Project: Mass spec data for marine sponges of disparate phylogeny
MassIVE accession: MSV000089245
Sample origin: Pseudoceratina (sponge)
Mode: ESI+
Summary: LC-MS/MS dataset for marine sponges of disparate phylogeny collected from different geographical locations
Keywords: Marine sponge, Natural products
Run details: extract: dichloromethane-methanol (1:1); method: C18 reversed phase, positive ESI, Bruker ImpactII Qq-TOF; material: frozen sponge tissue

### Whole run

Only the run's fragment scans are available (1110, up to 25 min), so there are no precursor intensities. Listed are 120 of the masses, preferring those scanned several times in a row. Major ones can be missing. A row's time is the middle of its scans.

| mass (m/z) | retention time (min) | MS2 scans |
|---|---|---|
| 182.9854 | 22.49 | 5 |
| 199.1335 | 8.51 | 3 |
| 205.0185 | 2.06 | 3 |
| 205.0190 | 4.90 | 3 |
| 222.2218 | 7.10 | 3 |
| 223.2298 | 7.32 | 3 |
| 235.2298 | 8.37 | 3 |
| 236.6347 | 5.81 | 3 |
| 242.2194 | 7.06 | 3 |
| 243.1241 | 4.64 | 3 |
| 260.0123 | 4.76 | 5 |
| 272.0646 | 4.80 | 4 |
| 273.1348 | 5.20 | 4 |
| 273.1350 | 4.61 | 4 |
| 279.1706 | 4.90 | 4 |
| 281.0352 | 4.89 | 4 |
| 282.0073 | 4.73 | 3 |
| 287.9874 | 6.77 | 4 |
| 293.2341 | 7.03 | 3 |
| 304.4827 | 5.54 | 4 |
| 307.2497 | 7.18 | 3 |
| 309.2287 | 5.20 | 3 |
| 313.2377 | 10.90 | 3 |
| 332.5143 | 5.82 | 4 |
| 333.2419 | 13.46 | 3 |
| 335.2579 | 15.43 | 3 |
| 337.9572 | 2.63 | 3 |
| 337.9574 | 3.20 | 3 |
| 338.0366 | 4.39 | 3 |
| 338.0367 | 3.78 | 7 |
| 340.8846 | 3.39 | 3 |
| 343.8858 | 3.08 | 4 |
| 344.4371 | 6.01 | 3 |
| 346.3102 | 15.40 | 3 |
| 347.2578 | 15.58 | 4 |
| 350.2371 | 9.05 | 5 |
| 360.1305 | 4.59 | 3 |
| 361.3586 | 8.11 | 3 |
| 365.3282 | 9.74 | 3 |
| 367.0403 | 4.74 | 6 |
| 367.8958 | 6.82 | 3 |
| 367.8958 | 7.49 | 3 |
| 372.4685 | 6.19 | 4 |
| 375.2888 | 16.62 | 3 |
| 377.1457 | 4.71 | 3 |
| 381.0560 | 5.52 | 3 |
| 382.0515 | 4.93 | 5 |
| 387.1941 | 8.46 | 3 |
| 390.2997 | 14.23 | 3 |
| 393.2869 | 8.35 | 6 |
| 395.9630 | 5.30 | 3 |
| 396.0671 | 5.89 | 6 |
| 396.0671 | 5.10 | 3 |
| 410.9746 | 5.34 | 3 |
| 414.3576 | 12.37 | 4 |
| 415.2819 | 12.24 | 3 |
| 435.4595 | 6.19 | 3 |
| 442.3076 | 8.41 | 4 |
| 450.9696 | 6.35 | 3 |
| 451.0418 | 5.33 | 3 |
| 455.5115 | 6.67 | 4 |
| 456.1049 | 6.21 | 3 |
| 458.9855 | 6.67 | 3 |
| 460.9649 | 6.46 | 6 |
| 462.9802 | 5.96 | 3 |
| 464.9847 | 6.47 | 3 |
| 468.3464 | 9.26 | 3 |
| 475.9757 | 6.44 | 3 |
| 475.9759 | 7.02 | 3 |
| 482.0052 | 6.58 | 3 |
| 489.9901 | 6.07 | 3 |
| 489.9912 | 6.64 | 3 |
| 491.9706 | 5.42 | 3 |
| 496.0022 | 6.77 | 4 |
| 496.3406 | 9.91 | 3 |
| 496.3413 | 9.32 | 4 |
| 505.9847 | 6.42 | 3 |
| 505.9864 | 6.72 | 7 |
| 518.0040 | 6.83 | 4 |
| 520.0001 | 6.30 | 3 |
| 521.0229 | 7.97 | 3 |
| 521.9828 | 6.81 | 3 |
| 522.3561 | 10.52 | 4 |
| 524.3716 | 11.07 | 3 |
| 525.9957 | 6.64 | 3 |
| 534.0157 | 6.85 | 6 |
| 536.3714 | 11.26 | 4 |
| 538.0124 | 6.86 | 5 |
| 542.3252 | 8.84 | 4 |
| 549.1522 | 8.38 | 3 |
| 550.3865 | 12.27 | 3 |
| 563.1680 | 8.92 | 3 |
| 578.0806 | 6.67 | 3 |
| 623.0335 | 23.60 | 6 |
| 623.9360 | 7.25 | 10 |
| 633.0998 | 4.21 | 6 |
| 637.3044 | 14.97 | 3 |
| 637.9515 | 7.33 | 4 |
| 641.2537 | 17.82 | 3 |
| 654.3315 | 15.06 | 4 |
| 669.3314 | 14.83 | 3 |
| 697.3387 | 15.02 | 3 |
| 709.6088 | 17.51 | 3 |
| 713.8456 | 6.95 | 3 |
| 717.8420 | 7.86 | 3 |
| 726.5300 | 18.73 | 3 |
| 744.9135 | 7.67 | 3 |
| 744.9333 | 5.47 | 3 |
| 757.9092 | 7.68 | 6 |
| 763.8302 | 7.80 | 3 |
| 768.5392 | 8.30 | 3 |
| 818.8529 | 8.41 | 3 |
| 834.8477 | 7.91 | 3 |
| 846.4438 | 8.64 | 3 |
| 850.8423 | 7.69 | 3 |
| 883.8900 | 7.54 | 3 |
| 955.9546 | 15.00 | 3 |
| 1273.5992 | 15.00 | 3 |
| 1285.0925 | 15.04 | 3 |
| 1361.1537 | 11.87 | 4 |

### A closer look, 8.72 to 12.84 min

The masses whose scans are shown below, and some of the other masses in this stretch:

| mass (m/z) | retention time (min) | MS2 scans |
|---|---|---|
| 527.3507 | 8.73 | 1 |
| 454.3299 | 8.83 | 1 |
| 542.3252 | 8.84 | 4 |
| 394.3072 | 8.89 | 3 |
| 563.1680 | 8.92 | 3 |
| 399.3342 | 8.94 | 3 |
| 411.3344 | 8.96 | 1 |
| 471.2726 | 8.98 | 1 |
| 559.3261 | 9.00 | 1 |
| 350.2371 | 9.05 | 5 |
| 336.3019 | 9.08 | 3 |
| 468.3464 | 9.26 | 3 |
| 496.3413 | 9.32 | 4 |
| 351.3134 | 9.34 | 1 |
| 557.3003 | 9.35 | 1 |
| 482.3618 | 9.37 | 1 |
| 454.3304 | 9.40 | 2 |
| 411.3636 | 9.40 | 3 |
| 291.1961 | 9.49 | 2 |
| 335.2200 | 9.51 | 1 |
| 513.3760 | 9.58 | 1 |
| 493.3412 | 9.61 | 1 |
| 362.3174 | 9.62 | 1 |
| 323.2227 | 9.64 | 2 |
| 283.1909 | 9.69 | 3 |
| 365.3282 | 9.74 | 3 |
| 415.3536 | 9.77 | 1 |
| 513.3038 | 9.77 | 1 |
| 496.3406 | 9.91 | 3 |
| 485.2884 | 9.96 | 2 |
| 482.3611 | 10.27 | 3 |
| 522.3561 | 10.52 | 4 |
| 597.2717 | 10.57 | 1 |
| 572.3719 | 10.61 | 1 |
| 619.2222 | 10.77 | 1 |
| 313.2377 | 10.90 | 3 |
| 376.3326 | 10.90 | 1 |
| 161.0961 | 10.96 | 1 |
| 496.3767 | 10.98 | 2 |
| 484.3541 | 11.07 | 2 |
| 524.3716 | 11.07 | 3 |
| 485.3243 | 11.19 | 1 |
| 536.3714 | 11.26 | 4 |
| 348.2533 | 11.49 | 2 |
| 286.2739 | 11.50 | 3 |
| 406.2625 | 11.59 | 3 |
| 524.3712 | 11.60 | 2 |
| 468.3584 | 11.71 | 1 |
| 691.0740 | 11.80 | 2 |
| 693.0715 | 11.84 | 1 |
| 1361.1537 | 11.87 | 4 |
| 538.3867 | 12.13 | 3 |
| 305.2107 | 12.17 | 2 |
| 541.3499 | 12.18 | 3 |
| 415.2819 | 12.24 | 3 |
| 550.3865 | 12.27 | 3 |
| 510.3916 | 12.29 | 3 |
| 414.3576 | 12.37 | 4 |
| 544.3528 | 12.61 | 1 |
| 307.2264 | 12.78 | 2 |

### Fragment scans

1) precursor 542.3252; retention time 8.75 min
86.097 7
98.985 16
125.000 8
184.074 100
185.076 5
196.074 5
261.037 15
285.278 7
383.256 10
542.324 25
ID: Lipid: LPC 20:5 (C28H48NO7P, [M+H]+). The chain is known only by its carbons and double bonds.
Assigned peaks:
  86.097: C5H12N+
  98.985: H4O4P+
  125.000: C2H6O4P+
  184.074: C5H15NO4P+
  196.074: C6H15NO4P+
  285.278: C18H37O2+
  542.324: C28H49NO7P+ precursor

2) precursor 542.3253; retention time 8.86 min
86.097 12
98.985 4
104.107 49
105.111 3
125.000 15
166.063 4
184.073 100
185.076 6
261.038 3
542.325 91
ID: Lipid: LPC 20:5 (C28H48NO7P, [M+H]+). The chain is known only by its carbons and double bonds.
Assigned peaks:
  86.097: C5H12N+
  98.985: H4O4P+
  104.107: C5H14NO+
  125.000: C2H6O4P+
  184.073: C5H15NO4P+
  542.325: C28H49NO7P+ precursor

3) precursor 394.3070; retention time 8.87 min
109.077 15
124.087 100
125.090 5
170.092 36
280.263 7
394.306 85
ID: Ion C22H40N3O3+, likely [M+H]+ of C22H39N3O3; structure open. Estimated probability 0.99. Class: Carboxylic acids and derivatives.
Assigned peaks:
  109.077: C6H9N2+
  124.087: C6H10N3+
  170.092: C7H12N3O2+
  280.263: C18H34NO+
  394.306: C22H40N3O3+ precursor
Candidates for C22H39N3O3 [M+H]+, with the chance of each:
  CCCCCCCCCCCCCCC(=O)NC(Cc1cncn1C)C(=O)O (in silico) (19%)
  not listed (81%)

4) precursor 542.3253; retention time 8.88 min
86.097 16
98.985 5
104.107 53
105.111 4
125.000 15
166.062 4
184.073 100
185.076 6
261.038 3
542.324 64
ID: [M+H]+ of LPC 20:5, C28H48NO7P (rule-based lipid annotation).
Assigned peaks:
  86.097: C5H12N+
  98.985: H4O4P+
  104.107: C5H14NO+
  125.000: C2H6O4P+
  184.073: C5H15NO4P+
  542.324: C28H49NO7P+ precursor

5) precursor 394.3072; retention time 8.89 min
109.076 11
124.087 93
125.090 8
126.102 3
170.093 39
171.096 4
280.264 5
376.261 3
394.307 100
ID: Ion C22H40N3O3+, likely [M+H]+ of C22H39N3O3; structure open. Estimated probability 0.99. Class: Carboxylic acids and derivatives.
Assigned peaks:
  109.076: C6H9N2+
  124.087: C6H10N3+
  170.093: C7H12N3O2+
  280.264: C18H34NO+
  394.307: C22H40N3O3+ precursor
Candidates for C22H39N3O3 [M+H]+, with the chance of each:
  CCCCCCCCCCCCCCC(=O)NC(Cc1cncn1C)C(=O)O (in silico) (19%)
  not listed (81%)

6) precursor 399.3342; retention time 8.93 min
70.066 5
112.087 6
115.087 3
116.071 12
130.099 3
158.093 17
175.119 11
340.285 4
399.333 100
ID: Ion C21H43N4O3+, likely [M+H]+ of C21H42N4O3; structure open. Estimated probability 0.99.
Assigned peaks:
  70.066: C4H8N+
  112.087: C5H10N3+
  115.087: C5H11N2O+
  116.071: C5H10NO2+
  130.099: C5H12N3O+
  158.093: C6H12N3O2+
  175.119: C6H15N4O2+
  340.285: C20H38NO3+ loss of CH5N3
  399.333: C21H43N4O3+ precursor

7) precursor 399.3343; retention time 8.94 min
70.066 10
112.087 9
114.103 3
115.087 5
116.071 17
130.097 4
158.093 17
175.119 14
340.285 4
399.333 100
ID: Ion C21H43N4O3+, likely [M+H]+ of C21H42N4O3; structure open. Estimated probability 0.99. Class: Carboxylic acids and derivatives.
Assigned peaks:
  70.066: C4H8N+
  112.087: C5H10N3+
  114.103: C5H12N3+
  115.087: C5H11N2O+
  116.071: C5H10NO2+
  130.097: C5H12N3O+
  158.093: C6H12N3O2+
  175.119: C6H15N4O2+
  340.285: C20H38NO3+ loss of CH5N3
  399.333: C21H43N4O3+ precursor

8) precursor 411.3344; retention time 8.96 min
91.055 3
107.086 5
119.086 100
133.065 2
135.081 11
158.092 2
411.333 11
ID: Ion formula probably C22H43N4O3+. Another ion of the same compound would help confirm this. Estimated probability 0.80.
Assigned peaks:
  107.086: C8H11+
  119.086: C9H11+
  135.081: C9H11O+
  411.333: C22H43N4O3+ precursor

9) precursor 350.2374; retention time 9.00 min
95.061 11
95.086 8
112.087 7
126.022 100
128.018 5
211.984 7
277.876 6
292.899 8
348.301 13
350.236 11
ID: Ion C17H36NO4S+, likely [M+H]+ of C17H35NO4S; structure open. Estimated probability 0.99. Class: Fatty Acyls.
Assigned peaks:
  95.086: C7H11+
  126.022: C2H8NO3S+
  128.018: C5H6NOS+
  350.236: C17H36NO4S+ precursor
Candidates for C17H35NO4S [M+H]+, with the chance of each:
  2-(pentadecanoylamino)ethanesulfonic acid, CCCCCCCCCCCCCCC(=O)NCCS(=O)(=O)O (in silico) (11%)
  not listed (89%)

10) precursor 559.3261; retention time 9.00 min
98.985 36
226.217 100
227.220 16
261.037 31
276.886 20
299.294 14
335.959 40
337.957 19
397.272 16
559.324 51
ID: Losses from the precursor: C6H10O5 to 397.272.

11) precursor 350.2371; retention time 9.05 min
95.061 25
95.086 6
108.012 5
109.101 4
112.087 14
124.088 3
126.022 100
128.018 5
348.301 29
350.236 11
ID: Ion C17H36NO4S+, likely [M+H]+ of C17H35NO4S; structure open. Estimated probability 0.99.
Assigned peaks:
  95.086: C7H11+
  108.012: C2H6NO2S+
  126.022: C2H8NO3S+
  128.018: C5H6NOS+
  350.236: C17H36NO4S+ precursor
Candidates for C17H35NO4S [M+H]+, with the chance of each:
  2-(pentadecanoylamino)ethanesulfonic acid, CCCCCCCCCCCCCCC(=O)NCCS(=O)(=O)O (in silico) (11%)
  not listed (89%)

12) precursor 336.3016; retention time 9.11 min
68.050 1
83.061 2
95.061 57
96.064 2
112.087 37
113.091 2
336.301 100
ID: Ion C20H38N3O+, likely [M+H]+ of C20H37N3O; structure open. Estimated probability 1.00. Class: Fatty Acyls.
Assigned peaks:
  95.061: C5H7N2+
  112.087: C5H10N3+
  336.301: C20H38N3O+ precursor

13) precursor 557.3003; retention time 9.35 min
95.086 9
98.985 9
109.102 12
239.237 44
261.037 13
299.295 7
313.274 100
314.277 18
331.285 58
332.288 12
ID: Ion C25H49O11S+, likely [M+H]+ of C25H48O11S; structure open. Estimated probability 0.98.
Assigned peaks:
  95.086: C7H11+
  109.102: C8H13+
  239.237: C16H31O+
  299.295: C19H39O2+
  313.274: C19H37O3+
  331.285: C19H39O4+

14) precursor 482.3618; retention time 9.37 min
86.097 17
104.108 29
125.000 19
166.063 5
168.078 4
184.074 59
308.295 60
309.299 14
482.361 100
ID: Ion formula C24H53NO6P+; adduct and structure open. Estimated probability 0.99. Class: Glycerophospholipids.
Assigned peaks:
  86.097: C5H12N+
  104.108: C5H14NO+
  125.000: C2H6O4P+
  166.063: C5H13NO3P+
  168.078: C5H15NO3P+
  184.074: C5H15NO4P+
  482.361: C24H53NO6P+ precursor

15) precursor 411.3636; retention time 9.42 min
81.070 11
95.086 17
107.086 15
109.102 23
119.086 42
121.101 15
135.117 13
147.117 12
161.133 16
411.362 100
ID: Ion formula C29H47O+; adduct and structure open. Estimated probability 1.00. Class: Prenol lipids.
Assigned peaks:
  81.070: C6H9+
  95.086: C7H11+
  107.086: C8H11+
  109.102: C8H13+
  119.086: C9H11+
  121.101: C9H13+
  135.117: C10H15+
  147.117: C11H15+
  161.133: C12H17+
  411.362: C29H47O+ precursor

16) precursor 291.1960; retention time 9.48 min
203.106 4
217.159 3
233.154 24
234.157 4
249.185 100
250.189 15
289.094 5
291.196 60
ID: Ion formula C18H27O3+; adduct and structure open. Estimated probability 1.00.
Assigned peaks:
  233.154: C15H21O2+ loss of C3H6O
  249.185: C16H25O2+ loss of C2H2O
  291.196: C18H27O3+ precursor
Candidates, with the chance of each:
  COC(=O)CC(O)c1cc(C(C)(C)C)c(O)c(C(C)(C)C)c1 as [M+H-H2O]+ (8%)
  1-(3,5-ditert-butyl-4-hydroxyphenyl)butane-1,3-dione, CC(=O)CC(=O)c1cc(C(C)(C)C)c(O)c(C(C)(C)C)c1 as [M+H]+ (5%)
  not listed (87%)

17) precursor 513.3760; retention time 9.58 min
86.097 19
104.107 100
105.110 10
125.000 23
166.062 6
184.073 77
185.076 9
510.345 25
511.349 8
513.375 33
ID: Ion formula probably C25H55NO7P+. The selected precursor is its M+1 isotope peak. Estimated probability 0.56.

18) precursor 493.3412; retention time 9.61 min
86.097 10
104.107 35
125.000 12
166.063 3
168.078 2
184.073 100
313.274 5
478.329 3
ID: By mass alone: 104.107 C5H14NO+, 86.097 C5H12N+.

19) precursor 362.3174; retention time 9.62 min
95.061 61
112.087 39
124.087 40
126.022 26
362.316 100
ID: Ion formula C22H40N3O+; adduct and structure open. Estimated probability 0.91.
Assigned peaks:
  95.061: C5H7N2+
  112.087: C5H10N3+
  124.087: C6H10N3+
  362.316: C22H40N3O+ precursor
Candidates for C22H41N3O2 [M+H-H2O]+, with the chance of each:
  2-(hexadecylamino)-3-(1H-imidazol-5-yl)propanoic acid, CCCCCCCCCCCCCCCCNC(Cc1cnc[nH]1)C(=O)O (23%)
  not listed (77%)

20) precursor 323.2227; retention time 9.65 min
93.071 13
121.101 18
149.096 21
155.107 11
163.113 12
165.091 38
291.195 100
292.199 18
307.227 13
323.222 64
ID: Tentatively the lipid FA 18:4;O2 methyl ester (C19H30O4, [M+H]+). Estimated probability 0.53.
Assigned peaks:
  93.071: C7H9+
  121.101: C9H13+
  149.096: C10H13O+
  155.107: C9H15O2+
  163.113: C11H15O+
  165.091: C10H13O2+
  291.195: C18H27O3+ loss of CH4O
  323.222: C19H31O4+ precursor

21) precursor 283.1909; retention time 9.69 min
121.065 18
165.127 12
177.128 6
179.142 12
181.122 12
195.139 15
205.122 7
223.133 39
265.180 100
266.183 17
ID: Ion C16H27O4+, likely [M+H]+ of C16H26O4; structure open. Estimated probability 0.96.
Assigned peaks:
  121.065: C8H9O+
  165.127: C11H17O+
  177.128: C12H17O+
  179.142: C12H19O+
  181.122: C11H17O2+
  195.139: C12H19O2+ loss of C4H8O2
  205.122: C13H17O2+
  223.133: C13H19O3+ loss of C3H8O
  265.180: C16H25O3+ loss of H2O

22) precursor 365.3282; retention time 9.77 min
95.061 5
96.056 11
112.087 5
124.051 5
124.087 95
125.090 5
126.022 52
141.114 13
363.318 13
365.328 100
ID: Ion C21H41N4O+, likely [M+H]+ of C21H40N4O; structure open. Estimated probability 0.98.
Assigned peaks:
  95.061: C5H7N2+
  96.056: C4H6N3+
  112.087: C5H10N3+
  124.051: C5H6N3O+
  124.087: C6H10N3+
  141.114: C6H13N4+
  365.328: C21H41N4O+ precursor
Candidates for C21H40N4O [M+H]+, with the chance of each:
  CCCCCCCCCCCCCCC(=O)NCCCc1cnc(N)[nH]1 (in silico) (17%)
  not listed (83%)

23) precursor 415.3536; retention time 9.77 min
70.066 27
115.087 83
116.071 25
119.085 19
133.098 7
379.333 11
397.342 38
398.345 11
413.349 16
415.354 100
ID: Ion C23H47N2O4+, likely [M+H]+ of C23H46N2O4; structure open. Estimated probability 0.98. Class: Carboxylic acids and derivatives.
Assigned peaks:
  70.066: C4H8N+
  115.087: C5H11N2O+
  116.071: C5H10NO2+
  119.085: C9H11+
  133.098: C5H13N2O2+
  379.333: C23H43N2O2+ loss of 2 H2O
  397.342: C23H45N2O3+ loss of H2O
Candidates for C23H46N2O4 [M+H]+, with the chance of each:
  3-hydroxyoctadecanoyl ornithine, CCCCCCCCCCCCCCCC(O)CC(=O)NC(CCCN)C(=O)O (19%)
  not listed (81%)

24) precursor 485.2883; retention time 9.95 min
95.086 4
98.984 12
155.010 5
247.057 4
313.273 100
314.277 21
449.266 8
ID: [M+H]+ of LPG 16:0, C22H45O9P. Estimated probability 0.90.
Assigned peaks:
  95.086: C7H11+
  98.984: H4O4P+
  155.010: C3H8O5P+
  313.273: C19H37O3+
  449.266: C22H42O7P+ loss of 2 H2O

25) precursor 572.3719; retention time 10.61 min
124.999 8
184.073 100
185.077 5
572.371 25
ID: Ion formula C30H55NO7P+; adduct and structure open. Estimated probability 0.99. Class: Glycerophospholipids.
Assigned peaks:
  124.999: C2H6O4P+
  184.073: C5H15NO4P+
  572.371: C30H55NO7P+ precursor

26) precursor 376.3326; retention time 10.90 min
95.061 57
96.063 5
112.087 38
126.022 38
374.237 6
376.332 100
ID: [M+H]+ of C23H41N3O; a weak lead is histamine-C18:1, CCCCCCCCC=CCCCCCCCC(=O)NCCc1ncc[nH]1 or something close to it. Estimated probability 0.53. Class: Fatty Acyls.
Assigned peaks:
  95.061: C5H7N2+
  112.087: C5H10N3+
  376.332: C23H42N3O+ precursor
Candidates for C23H41N3O [M+H]+, with the chance of each:
  histamine-C18:1, CCCCCCCCC=CCCCCCCCC(=O)NCCc1ncc[nH]1 (24%)
  not listed (76%)

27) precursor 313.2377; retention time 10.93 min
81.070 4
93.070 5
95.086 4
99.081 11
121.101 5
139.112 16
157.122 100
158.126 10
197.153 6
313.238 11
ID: Ion formula C18H33O4+; adduct and structure open. Estimated probability 1.00.
Assigned peaks:
  81.070: C6H9+
  93.070: C7H9+
  95.086: C7H11+
  99.081: C6H11O+
  121.101: C9H13+
  139.112: C9H15O+
  157.122: C9H17O2+
  197.153: C12H21O2+
  313.238: C18H33O4+ precursor

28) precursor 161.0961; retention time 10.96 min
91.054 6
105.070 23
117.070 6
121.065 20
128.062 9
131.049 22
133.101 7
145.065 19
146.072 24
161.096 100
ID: Ion formula C11H13O+; adduct and structure open. Estimated probability 1.00.
Assigned peaks:
  91.054: C7H7+ loss of C4H6O
  105.070: C8H9+ loss of C3H4O
  117.070: C9H9+ loss of C2H4O
  121.065: C8H9O+ loss of C3H4
  131.049: C9H7O+ loss of C2H6
  133.101: C10H13+ loss of CO
  145.065: C10H9O+ loss of CH4
  161.096: C11H13O+ precursor

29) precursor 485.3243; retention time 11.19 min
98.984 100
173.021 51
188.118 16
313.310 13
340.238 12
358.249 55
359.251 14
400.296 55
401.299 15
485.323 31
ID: Tentatively the lipid LPG O-17:0 (C23H49O8P, [M+H]+). This scan alone may not settle the call. Estimated probability 0.54.
Assigned peaks:
  98.984: H4O4P+
  173.021: C3H10O6P+
  313.310: C20H41O2+
  485.323: C23H50O8P+ precursor

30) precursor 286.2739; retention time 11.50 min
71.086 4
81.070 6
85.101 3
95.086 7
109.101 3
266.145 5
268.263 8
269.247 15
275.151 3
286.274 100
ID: Likely Pentadecanoyl Ethanolamide, CCCCCCCCCCCCCCC(=O)NCCO or a close isomer (C17H35NO2, [M+H]+). Estimated probability 0.82. Class: Organonitrogen compounds.
Assigned peaks:
  71.086: C5H11+
  81.070: C6H9+
  85.101: C6H13+
  95.086: C7H11+
  109.101: C8H13+
  268.263: C17H34NO+ loss of H2O
  269.247: C17H33O2+ loss of NH3
  286.274: C17H36NO2+ precursor
Candidates for C17H35NO2 [M+H]+, with the chance of each:
  Pentadecanoyl Ethanolamide, CCCCCCCCCCCCCCC(=O)NCCO (12%)
  not listed (88%)

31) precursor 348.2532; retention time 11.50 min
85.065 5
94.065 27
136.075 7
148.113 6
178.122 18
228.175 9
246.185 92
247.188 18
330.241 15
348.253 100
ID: Ion formula C21H34NO3+; adduct and structure open. Estimated probability 1.00.
Assigned peaks:
  85.065: C5H9O+
  94.065: C6H8N+
  136.075: C8H10NO+
  148.113: C10H14N+
  178.122: C11H16NO+
  228.175: C16H22N+
  246.185: C16H24NO+
  330.241: C21H32NO2+ loss of H2O
  348.253: C21H34NO3+ precursor

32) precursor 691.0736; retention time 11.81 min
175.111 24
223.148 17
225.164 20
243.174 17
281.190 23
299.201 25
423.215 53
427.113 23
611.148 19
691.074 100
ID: Not annotated.

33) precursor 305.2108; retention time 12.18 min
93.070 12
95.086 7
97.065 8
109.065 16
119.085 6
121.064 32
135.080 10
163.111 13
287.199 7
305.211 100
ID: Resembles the [M+H]+ spectrum of 11-Ketotestosterone (CC12CCC(=O)C=C1CCC1C2C(=O)CC2(C)C(O)CCC12, m/z 303.1955); the precursor differs by +H2. Ion C19H29O3+, neutral C19H28O3. The link is tentative.
Assigned peaks:
  93.070: C7H9+
  95.086: C7H11+
  97.065: C6H9O+
  109.065: C7H9O+
  119.085: C9H11+
  121.064: C8H9O+
  135.080: C9H11O+
  163.111: C11H15O+
  305.211: C19H29O3+ precursor

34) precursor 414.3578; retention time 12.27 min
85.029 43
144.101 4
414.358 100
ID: Ion formula C24H48NO4+; adduct and structure open. Estimated probability 1.00. Class: Fatty Acyls.
Assigned peaks:
  85.029: C4H5O2+
  144.101: C7H14NO2+
  414.358: C24H48NO4+ precursor

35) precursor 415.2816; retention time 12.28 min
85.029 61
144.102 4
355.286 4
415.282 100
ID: Ion formula probably C21H39N2O6+. Estimated probability 0.72.
Assigned peaks:
  85.029: C4H5O2+
  144.102: C7H14NO2+
  415.282: C21H39N2O6+ precursor

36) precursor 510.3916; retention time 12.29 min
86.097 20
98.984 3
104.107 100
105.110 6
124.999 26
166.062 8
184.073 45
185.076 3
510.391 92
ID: [M+H]+ of LPC O-18:0, C26H56NO6P; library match, given at the level the spectrum supports. Belongs to ether lysophosphatidylcholine.
Assigned peaks:
  86.097: C5H12N+
  98.984: H4O4P+
  104.107: C5H14NO+
  124.999: C2H6O4P+
  166.062: C5H13NO3P+
  184.073: C5H15NO4P+
  510.391: C26H57NO6P+ precursor

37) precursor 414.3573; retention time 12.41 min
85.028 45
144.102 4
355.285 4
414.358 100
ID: Ion formula C24H48NO4+; adduct and structure open. Estimated probability 1.00. Class: Fatty Acyls.
Assigned peaks:
  85.028: C4H5O2+
  144.102: C7H14NO2+
  355.285: C21H39O4+ loss of C3H9N
  414.358: C24H48NO4+ precursor

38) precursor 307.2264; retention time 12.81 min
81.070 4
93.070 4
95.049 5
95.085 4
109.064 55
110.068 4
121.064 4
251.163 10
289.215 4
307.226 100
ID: Ion formula C19H31O3+; adduct and structure open. Estimated probability 1.00.
Assigned peaks:
  81.070: C6H9+
  93.070: C7H9+
  95.049: C6H7O+
  95.085: C7H11+
  109.064: C7H9O+
  121.064: C8H9O+
  251.163: C15H23O3+ loss of C4H8
  289.215: C19H29O2+ loss of H2O
  307.226: C19H31O3+ precursor

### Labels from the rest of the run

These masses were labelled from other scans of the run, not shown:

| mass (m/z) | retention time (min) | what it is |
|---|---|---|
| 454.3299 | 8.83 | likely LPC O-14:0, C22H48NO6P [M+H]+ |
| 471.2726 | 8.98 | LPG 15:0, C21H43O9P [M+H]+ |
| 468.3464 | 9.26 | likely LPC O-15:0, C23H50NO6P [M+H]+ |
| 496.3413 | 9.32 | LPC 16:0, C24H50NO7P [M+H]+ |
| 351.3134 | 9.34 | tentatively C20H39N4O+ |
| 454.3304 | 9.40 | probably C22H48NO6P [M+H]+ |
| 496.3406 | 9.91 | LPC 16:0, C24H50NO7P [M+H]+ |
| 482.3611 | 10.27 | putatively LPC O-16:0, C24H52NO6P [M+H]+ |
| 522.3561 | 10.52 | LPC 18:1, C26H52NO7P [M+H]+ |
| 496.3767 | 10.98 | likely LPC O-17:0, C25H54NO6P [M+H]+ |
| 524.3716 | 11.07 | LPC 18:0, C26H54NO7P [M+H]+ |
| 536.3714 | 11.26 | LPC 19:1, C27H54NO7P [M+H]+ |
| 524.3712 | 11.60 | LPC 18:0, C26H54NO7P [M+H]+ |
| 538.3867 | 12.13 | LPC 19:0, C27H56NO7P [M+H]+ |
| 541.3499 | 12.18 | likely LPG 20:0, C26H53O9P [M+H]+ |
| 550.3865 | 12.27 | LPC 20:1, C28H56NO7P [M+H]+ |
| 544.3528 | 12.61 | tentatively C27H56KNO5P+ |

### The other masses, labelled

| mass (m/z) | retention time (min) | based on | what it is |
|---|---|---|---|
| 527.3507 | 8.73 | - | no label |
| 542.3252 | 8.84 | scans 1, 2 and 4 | LPC 20:5, C28H48NO7P [M+H]+ |
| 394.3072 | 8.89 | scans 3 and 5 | probably C22H39N3O3 [M+H]+ |
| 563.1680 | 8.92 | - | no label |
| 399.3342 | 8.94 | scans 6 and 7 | probably C21H42N4O3 [M+H]+ |
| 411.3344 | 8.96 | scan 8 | tentatively C22H43N4O3+ |
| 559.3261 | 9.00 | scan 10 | no label |
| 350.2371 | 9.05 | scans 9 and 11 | probably C17H35NO4S [M+H]+ |
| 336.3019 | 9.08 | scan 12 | probably C20H37N3O [M+H]+ |
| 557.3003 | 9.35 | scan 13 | probably C25H48O11S [M+H]+ |
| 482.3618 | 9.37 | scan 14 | C24H53NO6P+ |
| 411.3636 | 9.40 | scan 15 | C29H47O+ |
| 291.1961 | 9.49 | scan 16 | C18H27O3+ |
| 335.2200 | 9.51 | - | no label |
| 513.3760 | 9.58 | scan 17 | perhaps an isotope peak of C25H55NO7P+ |
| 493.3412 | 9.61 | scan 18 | no label |
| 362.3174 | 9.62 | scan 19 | C22H40N3O+ |
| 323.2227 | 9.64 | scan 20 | tentatively FA 18:4;O2 methyl ester, C19H30O4 [M+H]+ |
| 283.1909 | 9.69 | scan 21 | probably C16H26O4 [M+H]+ |
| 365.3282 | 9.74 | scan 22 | probably C21H40N4O [M+H]+ |
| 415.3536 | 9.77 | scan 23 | probably C23H46N2O4 [M+H]+ |
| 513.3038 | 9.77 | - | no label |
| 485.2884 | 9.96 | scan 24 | LPG 16:0, C22H45O9P [M+H]+ |
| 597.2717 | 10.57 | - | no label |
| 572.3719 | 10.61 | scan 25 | C30H55NO7P+ |
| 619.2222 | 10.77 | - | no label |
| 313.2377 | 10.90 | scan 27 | C18H33O4+ |
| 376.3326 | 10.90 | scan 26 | tentatively histamine-C18:1 or an isomer, C23H41N3O [M+H]+ |
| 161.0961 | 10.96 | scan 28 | C11H13O+ |
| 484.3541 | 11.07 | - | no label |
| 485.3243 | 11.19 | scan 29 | tentatively LPG O-17:0, C23H49O8P [M+H]+ |
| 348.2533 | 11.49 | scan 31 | C21H34NO3+ |
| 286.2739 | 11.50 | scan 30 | likely Pentadecanoyl Ethanolamide or an isomer, C17H35NO2 [M+H]+ |
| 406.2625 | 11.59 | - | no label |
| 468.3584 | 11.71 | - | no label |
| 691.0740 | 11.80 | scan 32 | no label |
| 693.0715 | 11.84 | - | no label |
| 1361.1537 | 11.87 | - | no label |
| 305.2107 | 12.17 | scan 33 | probably C19H28O3 [M+H]+ |
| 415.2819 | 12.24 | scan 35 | tentatively C21H39N2O6+ |
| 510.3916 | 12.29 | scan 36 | putatively LPC O-18:0, C26H56NO6P [M+H]+ |
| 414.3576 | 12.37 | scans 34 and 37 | C24H48NO4+ |
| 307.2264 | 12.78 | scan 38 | C19H31O3+ |